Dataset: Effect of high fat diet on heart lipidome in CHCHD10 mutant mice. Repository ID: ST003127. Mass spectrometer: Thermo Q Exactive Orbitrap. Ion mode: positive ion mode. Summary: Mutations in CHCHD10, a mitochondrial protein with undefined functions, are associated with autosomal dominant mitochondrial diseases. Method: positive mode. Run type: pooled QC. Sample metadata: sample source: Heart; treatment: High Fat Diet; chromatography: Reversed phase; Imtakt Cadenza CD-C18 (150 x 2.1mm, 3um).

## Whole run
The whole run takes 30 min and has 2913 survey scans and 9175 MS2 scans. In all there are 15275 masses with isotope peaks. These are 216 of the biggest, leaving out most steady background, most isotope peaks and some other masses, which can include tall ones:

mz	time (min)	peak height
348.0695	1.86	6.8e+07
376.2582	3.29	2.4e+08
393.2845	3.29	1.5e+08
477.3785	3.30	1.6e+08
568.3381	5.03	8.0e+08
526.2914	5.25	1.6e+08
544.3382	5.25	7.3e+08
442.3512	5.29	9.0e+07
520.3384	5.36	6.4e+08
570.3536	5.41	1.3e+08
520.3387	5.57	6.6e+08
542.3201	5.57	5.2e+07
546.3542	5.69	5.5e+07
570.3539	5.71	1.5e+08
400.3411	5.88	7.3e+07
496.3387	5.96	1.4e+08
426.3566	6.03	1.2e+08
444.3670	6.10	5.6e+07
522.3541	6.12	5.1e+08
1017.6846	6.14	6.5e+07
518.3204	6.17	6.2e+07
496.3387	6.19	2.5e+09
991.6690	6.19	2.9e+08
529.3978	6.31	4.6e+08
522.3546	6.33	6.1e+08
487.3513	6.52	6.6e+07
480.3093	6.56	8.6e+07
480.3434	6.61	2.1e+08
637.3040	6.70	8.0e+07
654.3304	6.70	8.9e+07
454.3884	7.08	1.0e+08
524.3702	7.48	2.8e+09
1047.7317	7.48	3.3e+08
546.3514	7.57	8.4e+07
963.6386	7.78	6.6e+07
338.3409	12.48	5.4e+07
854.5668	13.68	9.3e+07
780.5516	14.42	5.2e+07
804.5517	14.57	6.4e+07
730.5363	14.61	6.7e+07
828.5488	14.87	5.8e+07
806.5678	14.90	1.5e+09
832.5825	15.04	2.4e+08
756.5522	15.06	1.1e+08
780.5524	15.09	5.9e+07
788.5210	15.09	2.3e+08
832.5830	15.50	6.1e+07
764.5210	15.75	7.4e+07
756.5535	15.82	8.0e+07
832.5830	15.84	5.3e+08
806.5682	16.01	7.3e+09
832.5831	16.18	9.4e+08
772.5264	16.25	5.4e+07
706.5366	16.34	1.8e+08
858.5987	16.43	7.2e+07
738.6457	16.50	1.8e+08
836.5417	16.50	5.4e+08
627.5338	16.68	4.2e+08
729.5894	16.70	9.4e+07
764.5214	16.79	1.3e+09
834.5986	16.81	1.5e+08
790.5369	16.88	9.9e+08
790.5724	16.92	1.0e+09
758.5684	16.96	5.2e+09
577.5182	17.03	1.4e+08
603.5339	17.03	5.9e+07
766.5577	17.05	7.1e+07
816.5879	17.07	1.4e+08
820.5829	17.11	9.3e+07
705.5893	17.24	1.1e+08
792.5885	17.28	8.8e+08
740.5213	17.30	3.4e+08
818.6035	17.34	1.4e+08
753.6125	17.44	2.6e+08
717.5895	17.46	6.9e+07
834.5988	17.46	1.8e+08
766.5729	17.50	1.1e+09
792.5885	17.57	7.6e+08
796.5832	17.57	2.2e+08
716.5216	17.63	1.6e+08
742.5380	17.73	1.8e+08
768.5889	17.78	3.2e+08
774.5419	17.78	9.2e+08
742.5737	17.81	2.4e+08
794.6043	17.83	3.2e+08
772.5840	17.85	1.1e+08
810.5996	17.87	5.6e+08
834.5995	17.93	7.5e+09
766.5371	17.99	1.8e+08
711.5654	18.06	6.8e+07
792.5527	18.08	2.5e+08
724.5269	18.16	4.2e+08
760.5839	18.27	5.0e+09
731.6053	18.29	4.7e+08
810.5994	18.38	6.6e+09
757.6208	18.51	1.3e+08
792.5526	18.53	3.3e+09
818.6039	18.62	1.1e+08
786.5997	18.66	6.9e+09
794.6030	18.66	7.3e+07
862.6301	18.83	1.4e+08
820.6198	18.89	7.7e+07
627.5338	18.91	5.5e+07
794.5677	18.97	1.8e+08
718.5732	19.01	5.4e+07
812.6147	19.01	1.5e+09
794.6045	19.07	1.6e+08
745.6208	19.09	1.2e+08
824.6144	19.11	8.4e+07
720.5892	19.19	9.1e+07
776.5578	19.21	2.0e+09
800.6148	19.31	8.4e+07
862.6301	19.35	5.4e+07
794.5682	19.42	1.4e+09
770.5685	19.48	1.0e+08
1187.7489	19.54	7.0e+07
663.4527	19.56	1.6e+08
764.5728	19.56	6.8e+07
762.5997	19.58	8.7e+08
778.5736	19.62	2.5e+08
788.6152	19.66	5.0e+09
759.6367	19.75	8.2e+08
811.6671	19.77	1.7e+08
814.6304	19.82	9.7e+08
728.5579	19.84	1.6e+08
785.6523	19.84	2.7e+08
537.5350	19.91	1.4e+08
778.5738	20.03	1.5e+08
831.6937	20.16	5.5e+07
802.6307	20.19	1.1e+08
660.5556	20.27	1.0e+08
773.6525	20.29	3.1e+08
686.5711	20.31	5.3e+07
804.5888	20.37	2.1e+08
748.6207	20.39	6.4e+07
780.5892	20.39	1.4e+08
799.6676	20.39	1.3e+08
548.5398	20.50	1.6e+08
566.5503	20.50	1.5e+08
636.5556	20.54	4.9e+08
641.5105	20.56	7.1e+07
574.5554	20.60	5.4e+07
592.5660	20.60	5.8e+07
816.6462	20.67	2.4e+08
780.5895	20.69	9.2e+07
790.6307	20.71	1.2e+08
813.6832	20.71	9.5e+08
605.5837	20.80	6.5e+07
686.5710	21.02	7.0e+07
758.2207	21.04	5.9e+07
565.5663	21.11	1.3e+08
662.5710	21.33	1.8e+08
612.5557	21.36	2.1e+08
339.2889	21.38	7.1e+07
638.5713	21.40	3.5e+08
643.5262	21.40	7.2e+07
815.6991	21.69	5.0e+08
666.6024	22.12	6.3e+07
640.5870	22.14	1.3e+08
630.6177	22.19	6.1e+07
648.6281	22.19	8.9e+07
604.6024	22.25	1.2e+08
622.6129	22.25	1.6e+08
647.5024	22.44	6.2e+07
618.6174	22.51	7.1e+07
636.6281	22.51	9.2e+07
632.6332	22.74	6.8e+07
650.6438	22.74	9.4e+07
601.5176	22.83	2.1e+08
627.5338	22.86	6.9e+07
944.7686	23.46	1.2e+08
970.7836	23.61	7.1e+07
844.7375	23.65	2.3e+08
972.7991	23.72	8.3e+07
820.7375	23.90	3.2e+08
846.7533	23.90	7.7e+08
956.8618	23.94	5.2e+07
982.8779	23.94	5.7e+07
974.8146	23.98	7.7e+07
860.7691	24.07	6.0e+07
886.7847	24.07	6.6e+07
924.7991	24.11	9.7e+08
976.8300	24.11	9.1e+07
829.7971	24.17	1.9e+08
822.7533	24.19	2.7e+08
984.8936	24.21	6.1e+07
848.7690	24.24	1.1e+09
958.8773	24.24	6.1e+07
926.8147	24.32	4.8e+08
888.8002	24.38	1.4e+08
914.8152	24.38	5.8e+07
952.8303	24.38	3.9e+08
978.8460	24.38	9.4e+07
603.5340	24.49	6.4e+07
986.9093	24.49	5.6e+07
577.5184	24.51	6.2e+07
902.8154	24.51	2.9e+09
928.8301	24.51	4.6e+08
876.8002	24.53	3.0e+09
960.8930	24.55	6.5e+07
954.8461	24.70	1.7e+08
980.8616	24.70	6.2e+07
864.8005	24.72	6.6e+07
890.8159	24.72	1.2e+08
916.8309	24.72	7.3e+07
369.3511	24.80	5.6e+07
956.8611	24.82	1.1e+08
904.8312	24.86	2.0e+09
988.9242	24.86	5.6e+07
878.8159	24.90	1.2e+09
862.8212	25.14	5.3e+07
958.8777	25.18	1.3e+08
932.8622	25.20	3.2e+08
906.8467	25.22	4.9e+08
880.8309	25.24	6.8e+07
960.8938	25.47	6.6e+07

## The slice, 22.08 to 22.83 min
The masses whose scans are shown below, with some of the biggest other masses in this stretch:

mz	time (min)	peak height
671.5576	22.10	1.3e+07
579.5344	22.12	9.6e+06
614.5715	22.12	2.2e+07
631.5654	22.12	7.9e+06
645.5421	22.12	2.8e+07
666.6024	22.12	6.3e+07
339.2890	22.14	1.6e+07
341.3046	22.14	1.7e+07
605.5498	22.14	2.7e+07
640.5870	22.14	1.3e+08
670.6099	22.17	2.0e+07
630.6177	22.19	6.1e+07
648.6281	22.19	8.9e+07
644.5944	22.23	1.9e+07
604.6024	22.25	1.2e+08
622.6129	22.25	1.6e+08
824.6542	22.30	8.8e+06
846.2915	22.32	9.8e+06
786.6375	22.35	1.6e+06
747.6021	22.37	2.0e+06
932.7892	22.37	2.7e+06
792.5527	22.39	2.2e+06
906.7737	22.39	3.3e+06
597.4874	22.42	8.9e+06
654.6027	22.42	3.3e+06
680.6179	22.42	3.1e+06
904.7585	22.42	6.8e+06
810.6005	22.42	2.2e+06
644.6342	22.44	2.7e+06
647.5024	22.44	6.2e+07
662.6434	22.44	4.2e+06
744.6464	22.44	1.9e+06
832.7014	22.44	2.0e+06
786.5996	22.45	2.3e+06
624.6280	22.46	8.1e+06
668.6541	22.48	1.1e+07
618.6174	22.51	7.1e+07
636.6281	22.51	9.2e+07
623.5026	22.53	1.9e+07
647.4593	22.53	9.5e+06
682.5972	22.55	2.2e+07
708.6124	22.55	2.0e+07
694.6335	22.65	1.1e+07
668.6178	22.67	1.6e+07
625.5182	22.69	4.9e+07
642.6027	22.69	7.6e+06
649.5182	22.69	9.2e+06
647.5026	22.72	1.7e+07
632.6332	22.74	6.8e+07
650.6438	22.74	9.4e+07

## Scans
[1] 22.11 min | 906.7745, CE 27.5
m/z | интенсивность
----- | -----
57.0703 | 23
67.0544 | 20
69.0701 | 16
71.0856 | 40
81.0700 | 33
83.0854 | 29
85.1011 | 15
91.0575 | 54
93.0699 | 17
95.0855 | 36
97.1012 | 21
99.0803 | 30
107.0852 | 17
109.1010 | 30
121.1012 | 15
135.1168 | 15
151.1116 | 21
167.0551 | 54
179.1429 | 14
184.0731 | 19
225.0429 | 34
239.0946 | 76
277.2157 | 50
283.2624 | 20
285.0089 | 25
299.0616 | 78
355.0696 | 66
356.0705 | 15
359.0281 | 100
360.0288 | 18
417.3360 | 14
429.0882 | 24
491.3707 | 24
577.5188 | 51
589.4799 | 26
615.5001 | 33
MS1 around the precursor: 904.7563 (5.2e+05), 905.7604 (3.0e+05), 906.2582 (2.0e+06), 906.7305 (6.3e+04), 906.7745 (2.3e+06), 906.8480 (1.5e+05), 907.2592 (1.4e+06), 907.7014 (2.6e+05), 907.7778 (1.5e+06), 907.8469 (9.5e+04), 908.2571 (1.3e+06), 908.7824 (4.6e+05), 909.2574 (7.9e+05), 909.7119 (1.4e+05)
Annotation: Tentative composition C55H104NO8+. This spectrum alone may not be enough to confirm it. The spectrum may be mixed.
Peak formulas, by exact mass: 589.4799 = C37H65O5+ | 577.5188 = C37H69O4+ | 491.3707 = C30H51O5+ | 417.3360 = C27H45O3+ | 283.2624 = C18H35O2+ | 277.2157 = C18H29O2+ | 239.0946 = C15H13NO2+• | 179.1429 = C12H19O+ | 167.0551 = C5H11O6+ | 151.1116 = C10H15O+ | 135.1168 = C10H15+ | 121.1012 = C9H13+ | 109.1010 = C8H13+ | 107.0852 = C8H11+ | 99.0803 = C6H11O+ | 97.1012 = C7H13+ | 95.0855 = C7H11+ | 93.0699 = C7H9+ | 85.1011 = C6H13+ | 83.0854 = C6H11+ | 81.0700 = C6H9+ | 71.0856 = C5H11+ | 69.0701 = C5H9+ | 67.0544 = C5H7+ | 57.0703 = C4H9+

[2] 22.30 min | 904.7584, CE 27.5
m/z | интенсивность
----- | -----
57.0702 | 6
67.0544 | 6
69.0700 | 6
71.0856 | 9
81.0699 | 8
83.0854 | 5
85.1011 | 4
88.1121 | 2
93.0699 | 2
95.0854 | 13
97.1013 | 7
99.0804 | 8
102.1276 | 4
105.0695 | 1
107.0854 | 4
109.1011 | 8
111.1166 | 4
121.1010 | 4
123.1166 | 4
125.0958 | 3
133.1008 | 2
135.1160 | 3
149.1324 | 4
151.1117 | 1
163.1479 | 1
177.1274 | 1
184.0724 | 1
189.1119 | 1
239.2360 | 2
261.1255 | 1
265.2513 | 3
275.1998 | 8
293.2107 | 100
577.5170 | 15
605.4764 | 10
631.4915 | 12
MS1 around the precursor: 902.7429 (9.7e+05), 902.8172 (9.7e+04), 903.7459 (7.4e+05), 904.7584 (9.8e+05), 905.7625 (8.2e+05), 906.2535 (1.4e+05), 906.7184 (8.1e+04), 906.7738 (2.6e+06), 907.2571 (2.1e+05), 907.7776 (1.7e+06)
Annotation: C55H102NO8+; most likely C55H98O8 as [M+NH4]+. No structure assigned. Class: Glycerolipids.
Peak formulas, by exact mass: 631.4915 = C39H67O6+ | 605.4764 = C37H65O6+ | 577.5170 = C37H69O4+ | 293.2107 = C18H29O3+ | 275.1998 = C18H27O2+ | 123.1166 = C9H15+ | 121.1010 = C9H13+ | 111.1166 = C8H15+ | 109.1011 = C8H13+ | 107.0854 = C8H11+ | 99.0804 = C6H11O+ | 97.1013 = C7H13+ | 95.0854 = C7H11+ | 83.0854 = C6H11+ | 81.0699 = C6H9+ | 71.0856 = C5H11+ | 69.0700 = C5H9+ | 67.0544 = C5H7+ | 57.0702 = C4H9+

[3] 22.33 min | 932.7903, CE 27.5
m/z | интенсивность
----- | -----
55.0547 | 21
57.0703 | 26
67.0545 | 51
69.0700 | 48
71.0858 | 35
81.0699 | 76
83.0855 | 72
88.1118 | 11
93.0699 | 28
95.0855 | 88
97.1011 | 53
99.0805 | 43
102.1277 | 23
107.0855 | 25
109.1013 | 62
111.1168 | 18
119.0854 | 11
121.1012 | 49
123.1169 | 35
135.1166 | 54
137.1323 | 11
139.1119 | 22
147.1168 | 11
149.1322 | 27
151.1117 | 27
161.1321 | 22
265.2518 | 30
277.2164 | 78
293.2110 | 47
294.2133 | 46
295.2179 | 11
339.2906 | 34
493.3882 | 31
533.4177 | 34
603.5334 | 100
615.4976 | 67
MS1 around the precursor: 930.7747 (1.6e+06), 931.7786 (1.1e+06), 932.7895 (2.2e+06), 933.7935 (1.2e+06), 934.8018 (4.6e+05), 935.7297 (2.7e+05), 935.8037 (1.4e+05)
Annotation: Composition C57H106NO8+; not identified further. Class: Glycerolipids.
Peak formulas, by exact mass: 615.4976 = C39H67O5+ | 603.5334 = C39H71O4+ | 533.4177 = C33H57O5+ | 493.3882 = C30H53O5+ | 339.2906 = C24H37N+• | 293.2110 = C18H29O3+ | 277.2164 = C18H29O2+ | 265.2518 = C18H33O+ | 161.1321 = C12H17+ | 151.1117 = C10H15O+ | 149.1322 = C11H17+ | 147.1168 = C11H15+ | 139.1119 = C9H15O+ | 137.1323 = C10H17+ | 135.1166 = C10H15+ | 123.1169 = C9H15+ | 121.1012 = C9H13+ | 119.0854 = C9H11+ | 111.1168 = C8H15+ | 109.1013 = C8H13+ | 107.0855 = C8H11+ | 99.0805 = C6H11O+ | 97.1011 = C7H13+ | 95.0855 = C7H11+ | 93.0699 = C7H9+ | 83.0855 = C6H11+ | 81.0699 = C6H9+ | 71.0858 = C5H11+ | 69.0700 = C5H9+ | 67.0545 = C5H7+ | 57.0703 = C4H9+ | 55.0547 = C4H7+

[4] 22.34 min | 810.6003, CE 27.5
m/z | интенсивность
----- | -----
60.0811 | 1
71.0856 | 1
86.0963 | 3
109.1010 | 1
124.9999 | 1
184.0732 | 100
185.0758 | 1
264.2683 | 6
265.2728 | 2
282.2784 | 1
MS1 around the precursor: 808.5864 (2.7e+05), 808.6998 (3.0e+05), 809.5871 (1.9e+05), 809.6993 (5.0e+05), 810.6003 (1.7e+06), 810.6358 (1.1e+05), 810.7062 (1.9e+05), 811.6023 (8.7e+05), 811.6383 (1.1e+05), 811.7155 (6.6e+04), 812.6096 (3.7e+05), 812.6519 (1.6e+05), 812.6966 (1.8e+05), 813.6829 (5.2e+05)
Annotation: Fragments are those of a phosphatidylcholine. Mass fits PC 38:4, C46H84NO8P, as [M+H]+.
Peak formulas, by exact mass: 264.2683 = C18H34N+

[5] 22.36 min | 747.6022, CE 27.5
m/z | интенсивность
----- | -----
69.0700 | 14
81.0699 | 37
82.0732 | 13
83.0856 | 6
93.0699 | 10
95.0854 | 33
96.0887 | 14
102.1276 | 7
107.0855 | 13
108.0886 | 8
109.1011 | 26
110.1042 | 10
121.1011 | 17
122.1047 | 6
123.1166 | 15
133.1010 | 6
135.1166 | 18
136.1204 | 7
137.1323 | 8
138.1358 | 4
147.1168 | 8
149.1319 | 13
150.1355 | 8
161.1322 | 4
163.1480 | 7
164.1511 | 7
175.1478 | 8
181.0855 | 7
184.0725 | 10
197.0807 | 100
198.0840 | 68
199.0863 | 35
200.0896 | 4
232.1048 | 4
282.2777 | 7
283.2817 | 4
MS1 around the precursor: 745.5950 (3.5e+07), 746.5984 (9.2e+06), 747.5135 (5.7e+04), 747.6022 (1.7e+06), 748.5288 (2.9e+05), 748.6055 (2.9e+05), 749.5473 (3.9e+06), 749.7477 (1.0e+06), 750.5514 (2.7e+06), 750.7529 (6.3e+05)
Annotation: Low-mass fragments fit 163.1480 C12H19+, 149.1319 C11H17+, 147.1168 C11H15+, 137.1323 C10H17+, 135.1166 C10H15+, 133.1010 C10H13+, 123.1166 C9H15+, 121.1011 C9H13+, 109.1011 C8H13+, 107.0855 C8H11+, 102.1276 C6H16N+, 95.0854 C7H11+, 93.0699 C7H9+, 83.0856 C6H11+, 81.0699 C6H9+, 69.0700 C5H9+. Formula candidates: C41H84N2O7P+, score 0.12.

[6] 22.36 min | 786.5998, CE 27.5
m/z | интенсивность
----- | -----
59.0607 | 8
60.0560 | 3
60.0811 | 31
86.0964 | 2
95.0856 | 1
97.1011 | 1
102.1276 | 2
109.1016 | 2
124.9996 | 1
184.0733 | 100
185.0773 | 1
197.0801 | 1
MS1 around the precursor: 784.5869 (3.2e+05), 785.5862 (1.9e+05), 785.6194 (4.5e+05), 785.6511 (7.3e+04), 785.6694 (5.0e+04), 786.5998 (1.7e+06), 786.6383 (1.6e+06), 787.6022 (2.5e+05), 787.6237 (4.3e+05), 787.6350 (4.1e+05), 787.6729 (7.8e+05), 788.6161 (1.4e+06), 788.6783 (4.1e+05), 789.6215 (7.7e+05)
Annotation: Fragments are those of a phosphatidylcholine. Mass fits PC 36:2, C44H84NO8P, as [M+H]+.
Peak formulas, by exact mass: 60.0811 = C3H10N+

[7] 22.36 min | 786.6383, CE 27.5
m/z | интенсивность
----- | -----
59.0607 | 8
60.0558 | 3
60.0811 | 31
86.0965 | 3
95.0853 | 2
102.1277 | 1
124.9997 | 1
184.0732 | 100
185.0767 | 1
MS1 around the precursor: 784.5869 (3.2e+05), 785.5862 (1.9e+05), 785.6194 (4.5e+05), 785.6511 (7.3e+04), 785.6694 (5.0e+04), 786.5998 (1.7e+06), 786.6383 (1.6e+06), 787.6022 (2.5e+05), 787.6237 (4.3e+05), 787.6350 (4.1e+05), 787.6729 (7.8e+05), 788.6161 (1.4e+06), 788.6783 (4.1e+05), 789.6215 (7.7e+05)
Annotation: Tentative composition C45H89NO7P+. The spectrum may be mixed.
Peak formulas, by exact mass: 60.0811 = C3H10N+

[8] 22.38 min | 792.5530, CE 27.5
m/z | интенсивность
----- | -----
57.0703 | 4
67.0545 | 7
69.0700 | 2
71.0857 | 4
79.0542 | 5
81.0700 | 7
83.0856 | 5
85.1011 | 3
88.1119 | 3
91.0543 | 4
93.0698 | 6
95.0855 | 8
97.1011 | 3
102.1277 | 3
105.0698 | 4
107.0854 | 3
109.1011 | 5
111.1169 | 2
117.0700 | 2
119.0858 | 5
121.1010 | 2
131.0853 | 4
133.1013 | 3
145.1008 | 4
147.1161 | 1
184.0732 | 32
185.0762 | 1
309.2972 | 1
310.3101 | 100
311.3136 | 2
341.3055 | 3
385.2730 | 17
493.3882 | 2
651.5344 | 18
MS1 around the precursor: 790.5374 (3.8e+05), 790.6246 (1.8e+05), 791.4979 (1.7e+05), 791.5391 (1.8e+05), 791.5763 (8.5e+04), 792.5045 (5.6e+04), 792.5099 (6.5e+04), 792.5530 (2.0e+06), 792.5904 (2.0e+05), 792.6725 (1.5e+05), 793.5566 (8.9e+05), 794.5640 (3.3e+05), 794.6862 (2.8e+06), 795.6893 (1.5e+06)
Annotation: Composition C45H79NO8P+; not identified further. Class: Glycerophospholipids.
Peak formulas, by exact mass: 651.5344 = C43H71O4+ | 385.2730 = C25H37O3+ | 310.3101 = C20H40NO+ | 119.0858 = C9H11+ | 109.1011 = C8H13+ | 105.0698 = C8H9+ | 95.0855 = C7H11+ | 93.0698 = C7H9+ | 91.0543 = C7H7+ | 83.0856 = C6H11+ | 81.0700 = C6H9+ | 79.0542 = C6H7+ | 71.0857 = C5H11+ | 67.0545 = C5H7+ | 57.0703 = C4H9+

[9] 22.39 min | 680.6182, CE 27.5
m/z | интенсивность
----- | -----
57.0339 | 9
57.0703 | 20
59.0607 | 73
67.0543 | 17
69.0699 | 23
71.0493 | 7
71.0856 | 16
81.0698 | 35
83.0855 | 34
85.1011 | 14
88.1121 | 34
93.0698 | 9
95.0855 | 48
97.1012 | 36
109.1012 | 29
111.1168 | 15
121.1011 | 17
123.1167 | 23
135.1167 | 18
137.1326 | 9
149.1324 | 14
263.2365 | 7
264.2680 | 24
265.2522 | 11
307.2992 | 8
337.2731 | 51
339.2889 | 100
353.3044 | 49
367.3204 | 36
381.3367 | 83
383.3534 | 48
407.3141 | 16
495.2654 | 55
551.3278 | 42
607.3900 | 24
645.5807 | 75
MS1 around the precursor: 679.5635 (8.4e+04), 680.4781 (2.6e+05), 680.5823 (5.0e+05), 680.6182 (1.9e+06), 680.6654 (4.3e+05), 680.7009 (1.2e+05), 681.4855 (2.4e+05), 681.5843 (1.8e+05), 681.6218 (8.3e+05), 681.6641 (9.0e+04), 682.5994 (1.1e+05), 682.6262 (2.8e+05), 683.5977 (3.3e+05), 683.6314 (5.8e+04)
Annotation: Composition C42H82NO5+; not identified further. Class: Glycerolipids.
Peak formulas, by exact mass: 645.5807 = C42H77O4+ | 381.3367 = C24H45O3+ | 367.3204 = C23H43O3+ | 353.3044 = C22H41O3+ | 339.2889 = C21H39O3+ | 337.2731 = C21H37O3+ | 307.2992 = C21H39O+ | 265.2522 = C18H33O+ | 264.2680 = C18H34N+ | 263.2365 = C18H31O+ | 149.1324 = C11H17+ | 137.1326 = C10H17+ | 135.1167 = C10H15+ | 123.1167 = C9H15+ | 121.1011 = C9H13+ | 111.1168 = C8H15+ | 109.1012 = C8H13+ | 97.1012 = C7H13+ | 95.0855 = C7H11+ | 93.0698 = C7H9+ | 85.1011 = C6H13+ | 83.0855 = C6H11+ | 81.0698 = C6H9+ | 71.0856 = C5H11+ | 71.0493 = C4H7O+ | 69.0699 = C5H9+ | 67.0543 = C5H7+ | 57.0703 = C4H9+ | 57.0339 = C3H5O+

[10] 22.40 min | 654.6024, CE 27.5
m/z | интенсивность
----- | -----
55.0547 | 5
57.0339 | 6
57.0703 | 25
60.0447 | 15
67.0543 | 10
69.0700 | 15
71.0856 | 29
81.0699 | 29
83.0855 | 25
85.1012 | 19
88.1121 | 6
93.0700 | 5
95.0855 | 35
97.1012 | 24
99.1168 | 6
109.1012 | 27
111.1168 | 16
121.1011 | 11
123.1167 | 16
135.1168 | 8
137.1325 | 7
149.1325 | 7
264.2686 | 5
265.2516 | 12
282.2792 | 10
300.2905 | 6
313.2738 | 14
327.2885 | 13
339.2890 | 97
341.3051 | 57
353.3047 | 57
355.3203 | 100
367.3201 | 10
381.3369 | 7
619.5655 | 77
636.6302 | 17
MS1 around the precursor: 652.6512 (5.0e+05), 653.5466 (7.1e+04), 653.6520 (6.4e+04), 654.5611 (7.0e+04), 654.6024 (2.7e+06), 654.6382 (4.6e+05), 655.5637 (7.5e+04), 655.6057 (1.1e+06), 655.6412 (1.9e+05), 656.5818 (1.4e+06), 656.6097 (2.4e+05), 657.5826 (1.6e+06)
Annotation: Composition C40H80NO5+; not identified further. Class: Glycerolipids.
Peak formulas, by exact mass: 619.5655 = C40H75O4+ | 381.3369 = C24H45O3+ | 367.3201 = C23H43O3+ | 355.3203 = C22H43O3+ | 353.3047 = C22H41O3+ | 341.3051 = C21H41O3+ | 339.2890 = C21H39O3+ | 327.2885 = C20H39O3+ | 313.2738 = C19H37O3+ | 300.2905 = C18H38NO2+ | 282.2792 = C18H36NO+ | 265.2516 = C18H33O+ | 264.2686 = C18H34N+ | 149.1325 = C11H17+ | 137.1325 = C10H17+ | 135.1168 = C10H15+ | 123.1167 = C9H15+ | 121.1011 = C9H13+ | 111.1168 = C8H15+ | 109.1012 = C8H13+ | 99.1168 = C7H15+ | 97.1012 = C7H13+ | 95.0855 = C7H11+ | 93.0700 = C7H9+ | 85.1012 = C6H13+ | 83.0855 = C6H11+ | 81.0699 = C6H9+ | 71.0856 = C5H11+ | 69.0700 = C5H9+ | 67.0543 = C5H7+ | 57.0703 = C4H9+ | 57.0339 = C3H5O+ | 55.0547 = C4H7+

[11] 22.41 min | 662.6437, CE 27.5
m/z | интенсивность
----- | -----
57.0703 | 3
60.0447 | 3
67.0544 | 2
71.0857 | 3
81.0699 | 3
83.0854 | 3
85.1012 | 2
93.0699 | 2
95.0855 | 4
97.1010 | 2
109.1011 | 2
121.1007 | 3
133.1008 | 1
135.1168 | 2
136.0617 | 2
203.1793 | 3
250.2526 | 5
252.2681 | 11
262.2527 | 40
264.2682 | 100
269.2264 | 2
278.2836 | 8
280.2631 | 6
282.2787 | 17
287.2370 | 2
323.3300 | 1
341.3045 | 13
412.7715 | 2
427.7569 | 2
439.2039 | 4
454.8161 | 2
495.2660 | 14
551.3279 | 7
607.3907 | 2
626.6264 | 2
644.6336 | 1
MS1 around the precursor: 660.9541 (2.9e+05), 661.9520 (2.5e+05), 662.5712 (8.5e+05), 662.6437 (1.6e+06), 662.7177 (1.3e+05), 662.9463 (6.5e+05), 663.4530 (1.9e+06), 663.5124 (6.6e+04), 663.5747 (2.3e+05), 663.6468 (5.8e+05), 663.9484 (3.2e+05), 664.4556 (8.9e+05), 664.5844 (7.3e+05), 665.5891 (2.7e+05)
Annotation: C43H84NO3+; most likely C43H83NO3 as [M+H]+. No structure assigned. Class: Sphingolipids.
Peak formulas, by exact mass: 341.3045 = C21H41O3+ | 282.2787 = C18H36NO+ | 280.2631 = C18H34NO+ | 278.2836 = C19H36N+ | 264.2682 = C18H34N+ | 262.2527 = C18H32N+ | 252.2681 = C17H34N+ | 250.2526 = C17H32N+

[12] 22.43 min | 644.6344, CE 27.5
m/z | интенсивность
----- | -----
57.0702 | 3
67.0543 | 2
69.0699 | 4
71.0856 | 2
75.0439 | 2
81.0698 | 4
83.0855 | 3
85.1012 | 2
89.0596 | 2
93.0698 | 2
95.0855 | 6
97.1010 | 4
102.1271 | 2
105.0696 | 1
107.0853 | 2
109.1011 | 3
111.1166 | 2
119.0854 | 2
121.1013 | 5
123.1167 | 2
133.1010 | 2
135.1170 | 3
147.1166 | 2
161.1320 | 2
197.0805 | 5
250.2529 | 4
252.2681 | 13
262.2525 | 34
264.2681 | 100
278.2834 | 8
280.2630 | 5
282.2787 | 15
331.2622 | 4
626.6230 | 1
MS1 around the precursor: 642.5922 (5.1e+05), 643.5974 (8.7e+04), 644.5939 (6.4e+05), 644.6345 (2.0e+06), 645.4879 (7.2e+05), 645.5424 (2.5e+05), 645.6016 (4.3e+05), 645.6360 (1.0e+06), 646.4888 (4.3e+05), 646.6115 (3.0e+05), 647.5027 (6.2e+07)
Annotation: Level 3: Cer 43:2;O2 | C43H83NO3 | [M+H-H2O]+.
Peak formulas, by exact mass: 282.2787 = C18H36NO+ | 280.2630 = C18H34NO+ | 278.2834 = C19H36N+ | 264.2681 = C18H34N+ | 262.2525 = C18H32N+ | 252.2681 = C17H34N+ | 250.2529 = C17H32N+ | 121.1013 = C9H13+ | 97.1010 = C7H13+ | 95.0855 = C7H11+

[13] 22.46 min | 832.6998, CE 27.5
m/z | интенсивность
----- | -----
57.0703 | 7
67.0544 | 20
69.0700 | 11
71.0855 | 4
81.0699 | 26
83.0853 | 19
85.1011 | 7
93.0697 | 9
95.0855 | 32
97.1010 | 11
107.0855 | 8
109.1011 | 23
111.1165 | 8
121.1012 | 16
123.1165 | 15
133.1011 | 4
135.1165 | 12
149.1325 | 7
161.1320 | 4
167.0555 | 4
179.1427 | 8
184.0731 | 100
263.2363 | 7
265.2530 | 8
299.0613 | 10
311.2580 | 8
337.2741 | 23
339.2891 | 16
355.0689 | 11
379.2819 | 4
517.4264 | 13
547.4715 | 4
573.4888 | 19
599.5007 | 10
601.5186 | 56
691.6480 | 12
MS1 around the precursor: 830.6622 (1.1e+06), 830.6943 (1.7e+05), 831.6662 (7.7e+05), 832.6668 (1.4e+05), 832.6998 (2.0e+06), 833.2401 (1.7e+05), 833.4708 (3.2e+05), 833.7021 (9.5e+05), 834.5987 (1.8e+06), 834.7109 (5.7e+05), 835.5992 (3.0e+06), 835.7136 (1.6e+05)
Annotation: Low-mass fragments fit 149.1325 C11H17+, 135.1165 C10H15+, 123.1165 C9H15+, 121.1012 C9H13+, 111.1165 C8H15+, 109.1011 C8H13+, 107.0855 C8H11+, 97.1010 C7H13+, 95.0855 C7H11+, 93.0697 C7H9+, 85.1011 C6H13+, 83.0853 C6H11+, 81.0699 C6H9+, 69.0700 C5H9+, 67.0544 C5H7+, 57.0703 C4H9+.

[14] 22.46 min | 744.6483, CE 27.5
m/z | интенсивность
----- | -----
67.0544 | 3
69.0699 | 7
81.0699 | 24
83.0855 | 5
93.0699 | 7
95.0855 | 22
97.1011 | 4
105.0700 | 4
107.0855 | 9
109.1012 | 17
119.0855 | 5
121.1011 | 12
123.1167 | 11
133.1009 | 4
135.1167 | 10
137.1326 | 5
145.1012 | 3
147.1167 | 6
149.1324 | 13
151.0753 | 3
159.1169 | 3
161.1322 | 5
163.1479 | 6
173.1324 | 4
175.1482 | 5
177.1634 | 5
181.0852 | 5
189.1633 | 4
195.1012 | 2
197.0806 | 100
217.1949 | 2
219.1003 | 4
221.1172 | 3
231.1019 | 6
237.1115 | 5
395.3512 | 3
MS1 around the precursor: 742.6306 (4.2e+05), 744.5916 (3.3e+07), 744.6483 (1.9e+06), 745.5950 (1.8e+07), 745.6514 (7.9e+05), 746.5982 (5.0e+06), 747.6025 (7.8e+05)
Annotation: Formula candidates: C47H86NO5+, score 0.92. The first would be C47H82O5 as [M+NH4]+. If C47H86NO5+: fragment formulas: 237.1115 C13H17O4+, 231.1019 C14H15O3+, 197.0806 C10H13O4+, 189.1633 C14H21+, 181.0852 C10H13O3+, 177.1634 C13H21+, 175.1482 C13H19+, 163.1479 C12H19+, 161.1322 C12H17+, 149.1324 C11H17+, 147.1167 C11H15+, 137.1326 C10H17+, 135.1167 C10H15+, 133.1009 C10H13+, 123.1167 C9H15+, 121.1011 C9H13+, 119.0855 C9H11+, 109.1012 C8H13+, 107.0855 C8H11+, 97.1011 C7H13+, 95.0855 C7H11+, 93.0699 C7H9+, 83.0855 C6H11+, 81.0699 C6H9+, 69.0699 C5H9+. The spectrum may be mixed.

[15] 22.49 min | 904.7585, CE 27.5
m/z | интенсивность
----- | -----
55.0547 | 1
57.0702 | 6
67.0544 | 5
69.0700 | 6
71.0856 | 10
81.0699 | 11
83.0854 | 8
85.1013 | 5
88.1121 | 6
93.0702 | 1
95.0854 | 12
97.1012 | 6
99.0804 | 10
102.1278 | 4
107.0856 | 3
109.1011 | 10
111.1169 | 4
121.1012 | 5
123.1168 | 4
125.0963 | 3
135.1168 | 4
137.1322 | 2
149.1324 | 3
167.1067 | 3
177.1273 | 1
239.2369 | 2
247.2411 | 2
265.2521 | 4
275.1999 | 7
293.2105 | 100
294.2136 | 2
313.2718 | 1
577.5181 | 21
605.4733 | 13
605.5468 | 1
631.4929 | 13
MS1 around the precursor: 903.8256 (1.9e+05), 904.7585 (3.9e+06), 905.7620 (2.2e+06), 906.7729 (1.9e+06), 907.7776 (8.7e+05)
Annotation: C55H102NO8+; most likely C55H98O8 as [M+NH4]+. No structure assigned. Class: Glycerolipids.
Peak formulas, by exact mass: 631.4929 = C39H67O6+ | 577.5181 = C37H69O4+ | 293.2105 = C18H29O3+ | 275.1999 = C18H27O2+ | 121.1012 = C9H13+ | 109.1011 = C8H13+ | 99.0804 = C6H11O+ | 97.1012 = C7H13+ | 95.0854 = C7H11+ | 85.1013 = C6H13+ | 83.0854 = C6H11+ | 81.0699 = C6H9+ | 71.0856 = C5H11+ | 69.0700 = C5H9+ | 67.0544 = C5H7+ | 57.0702 = C4H9+

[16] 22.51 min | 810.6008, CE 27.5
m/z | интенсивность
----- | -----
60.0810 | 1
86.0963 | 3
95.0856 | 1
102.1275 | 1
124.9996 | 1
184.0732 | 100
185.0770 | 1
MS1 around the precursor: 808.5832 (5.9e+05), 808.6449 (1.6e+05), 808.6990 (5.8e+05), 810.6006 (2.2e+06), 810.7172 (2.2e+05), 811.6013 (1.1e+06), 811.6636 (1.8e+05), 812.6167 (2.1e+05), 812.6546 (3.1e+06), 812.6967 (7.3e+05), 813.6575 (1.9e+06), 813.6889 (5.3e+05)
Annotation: Level 3: PC 38:4 | C46H84NO8P | [M+H]+. Sum composition; the individual chains are not resolved.

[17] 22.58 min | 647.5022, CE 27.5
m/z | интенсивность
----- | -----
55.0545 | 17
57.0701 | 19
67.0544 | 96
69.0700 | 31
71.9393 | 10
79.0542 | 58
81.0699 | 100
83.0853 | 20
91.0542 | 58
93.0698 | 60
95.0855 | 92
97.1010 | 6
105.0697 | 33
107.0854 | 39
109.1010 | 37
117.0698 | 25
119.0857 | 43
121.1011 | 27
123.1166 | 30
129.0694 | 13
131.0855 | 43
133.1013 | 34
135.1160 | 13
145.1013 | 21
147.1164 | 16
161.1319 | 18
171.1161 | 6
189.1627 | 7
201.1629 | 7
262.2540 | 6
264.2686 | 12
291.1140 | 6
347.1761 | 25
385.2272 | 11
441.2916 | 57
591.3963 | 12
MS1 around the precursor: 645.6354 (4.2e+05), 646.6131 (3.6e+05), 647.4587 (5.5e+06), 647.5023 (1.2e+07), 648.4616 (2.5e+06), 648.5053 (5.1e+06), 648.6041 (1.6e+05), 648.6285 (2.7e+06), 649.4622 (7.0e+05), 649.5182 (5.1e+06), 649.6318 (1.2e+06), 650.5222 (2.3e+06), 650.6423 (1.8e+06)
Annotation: C43H67O4+; most likely C43H68O5 as [M+H-H2O]+. No structure assigned.
Peak formulas, by exact mass: 201.1629 = C15H21+ | 189.1627 = C14H21+ | 171.1161 = C13H15+ | 161.1319 = C12H17+ | 147.1164 = C11H15+ | 145.1013 = C11H13+ | 135.1160 = C10H15+ | 133.1013 = C10H13+ | 131.0855 = C10H11+ | 129.0694 = C10H9+ | 123.1166 = C9H15+ | 121.1011 = C9H13+ | 119.0857 = C9H11+ | 117.0698 = C9H9+ | 109.1010 = C8H13+ | 107.0854 = C8H11+ | 105.0697 = C8H9+ | 97.1010 = C7H13+ | 95.0855 = C7H11+ | 93.0698 = C7H9+ | 91.0542 = C7H7+ | 83.0853 = C6H11+ | 81.0699 = C6H9+ | 79.0542 = C6H7+ | 69.0700 = C5H9+ | 67.0544 = C5H7+ | 57.0701 = C4H9+ | 55.0545 = C4H7+

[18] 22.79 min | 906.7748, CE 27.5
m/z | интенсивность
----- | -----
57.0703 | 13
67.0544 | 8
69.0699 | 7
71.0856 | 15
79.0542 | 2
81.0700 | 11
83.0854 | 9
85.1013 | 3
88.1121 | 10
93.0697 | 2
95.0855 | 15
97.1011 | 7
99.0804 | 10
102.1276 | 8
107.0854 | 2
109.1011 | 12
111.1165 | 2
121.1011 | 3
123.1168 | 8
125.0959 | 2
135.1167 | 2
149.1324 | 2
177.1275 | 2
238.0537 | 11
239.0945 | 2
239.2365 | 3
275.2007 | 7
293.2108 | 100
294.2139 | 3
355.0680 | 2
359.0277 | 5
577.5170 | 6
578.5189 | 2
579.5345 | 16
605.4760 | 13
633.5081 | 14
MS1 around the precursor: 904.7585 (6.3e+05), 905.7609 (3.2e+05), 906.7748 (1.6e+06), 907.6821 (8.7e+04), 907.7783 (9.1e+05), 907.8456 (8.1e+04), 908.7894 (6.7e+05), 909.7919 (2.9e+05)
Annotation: Tentative composition C55H104NO8+.
Peak formulas, by exact mass: 633.5081 = C39H69O6+ | 605.4760 = C37H65O6+ | 579.5345 = C37H71O4+ | 577.5170 = C37H69O4+ | 293.2108 = C18H29O3+ | 275.2007 = C18H27O2+ | 123.1168 = C9H15+ | 109.1011 = C8H13+ | 99.0804 = C6H11O+ | 97.1011 = C7H13+ | 95.0855 = C7H11+ | 83.0854 = C6H11+ | 81.0700 = C6H9+ | 71.0856 = C5H11+ | 69.0699 = C5H9+ | 67.0544 = C5H7+ | 57.0703 = C4H9+

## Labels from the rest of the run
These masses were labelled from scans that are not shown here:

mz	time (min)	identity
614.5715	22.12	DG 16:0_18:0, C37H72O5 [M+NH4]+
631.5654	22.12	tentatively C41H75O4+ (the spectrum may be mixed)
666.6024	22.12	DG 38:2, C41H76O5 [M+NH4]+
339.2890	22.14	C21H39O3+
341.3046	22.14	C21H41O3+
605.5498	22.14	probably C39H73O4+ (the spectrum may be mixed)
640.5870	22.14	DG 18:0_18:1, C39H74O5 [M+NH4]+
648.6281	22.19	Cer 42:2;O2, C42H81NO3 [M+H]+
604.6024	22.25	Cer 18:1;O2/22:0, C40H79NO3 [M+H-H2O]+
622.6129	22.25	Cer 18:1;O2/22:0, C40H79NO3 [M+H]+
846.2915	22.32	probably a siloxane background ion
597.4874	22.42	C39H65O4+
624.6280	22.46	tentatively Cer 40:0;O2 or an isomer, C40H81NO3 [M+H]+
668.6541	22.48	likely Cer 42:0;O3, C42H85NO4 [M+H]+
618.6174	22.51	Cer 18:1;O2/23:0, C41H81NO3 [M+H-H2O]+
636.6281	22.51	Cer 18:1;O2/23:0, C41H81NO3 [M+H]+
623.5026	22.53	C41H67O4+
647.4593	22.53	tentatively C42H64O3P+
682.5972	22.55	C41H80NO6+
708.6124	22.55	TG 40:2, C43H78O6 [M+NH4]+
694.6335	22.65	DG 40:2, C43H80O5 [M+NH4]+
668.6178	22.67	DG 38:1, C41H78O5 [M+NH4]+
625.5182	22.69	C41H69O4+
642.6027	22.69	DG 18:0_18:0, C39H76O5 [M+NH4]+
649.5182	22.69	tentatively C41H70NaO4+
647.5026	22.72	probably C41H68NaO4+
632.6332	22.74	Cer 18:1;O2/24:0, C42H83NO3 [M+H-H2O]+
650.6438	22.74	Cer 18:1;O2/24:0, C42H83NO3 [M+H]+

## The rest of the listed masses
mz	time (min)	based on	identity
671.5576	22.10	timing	probably [M+Na]+ of the molecule that gives 666.6024 (DG 38:2)
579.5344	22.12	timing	probably [M+H-H2O]+ of the molecule that gives 614.5715 (DG 16:0_18:0)
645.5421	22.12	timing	probably [M+Na]+ of the molecule that gives 640.5870 (DG 18:0_18:1)
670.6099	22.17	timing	probably [M+Na]+ of the molecule that gives 648.6281 (Cer 42:2;O2)
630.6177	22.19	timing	probably [M+H-H2O]+ of the molecule that gives 648.6281 (Cer 42:2;O2)
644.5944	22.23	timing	probably [M+Na]+ of the molecule that gives 622.6129 (Cer 18:1;O2/22:0)
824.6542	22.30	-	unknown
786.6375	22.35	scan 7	tentatively C45H89NO7P+ (the spectrum may be mixed)
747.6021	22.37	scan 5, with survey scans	probably an isotope peak of 744.5917
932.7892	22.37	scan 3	C57H106NO8+
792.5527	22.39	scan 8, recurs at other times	C45H79NO8P+ (perhaps background, or a peak's tail)
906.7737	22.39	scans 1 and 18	tentatively C55H104NO8+ (the spectrum may be mixed)
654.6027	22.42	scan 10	C40H80NO5+
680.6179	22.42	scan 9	C42H82NO5+
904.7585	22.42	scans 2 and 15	probably C55H98O8 [M+NH4]+
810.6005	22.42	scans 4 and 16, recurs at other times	PC 38:4, C46H84NO8P [M+H]+ (perhaps background, or a peak's tail)
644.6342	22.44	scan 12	Cer 43:2;O2, C43H83NO3 [M+H-H2O]+
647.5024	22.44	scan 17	probably C43H68O5 [M+H-H2O]+
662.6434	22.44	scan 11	probably C43H83NO3 [M+H]+
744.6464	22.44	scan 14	unknown
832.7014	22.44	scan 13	unknown
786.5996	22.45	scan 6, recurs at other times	PC 36:2, C44H84NO8P [M+H]+ (perhaps background, or a peak's tail)

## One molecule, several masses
- At 22.12 min, 2 masses probably come from one molecule, DG 38:2 (C41H76O5): 666.6024 [M+NH4]+ and 671.5576 [M+Na]+.
- At 22.12 min, 2 masses probably come from one molecule, DG 16:0_18:0 (C37H72O5): 614.5715 [M+NH4]+ and 579.5344 [M+H-H2O]+.
- At 22.14 min, 2 masses probably come from one molecule, DG 18:0_18:1 (C39H74O5): 640.5870 [M+NH4]+ and 645.5421 [M+Na]+.
- At 22.19 min, 3 masses probably come from one molecule, Cer 42:2;O2 (C42H81NO3): 648.6281 [M+H]+, 670.6099 [M+Na]+ and 630.6177 [M+H-H2O]+.
- At 22.25 min, 2 masses probably come from one molecule, Cer 18:1;O2/22:0 (C40H79NO3): 622.6129 [M+H]+ and 644.5944 [M+Na]+.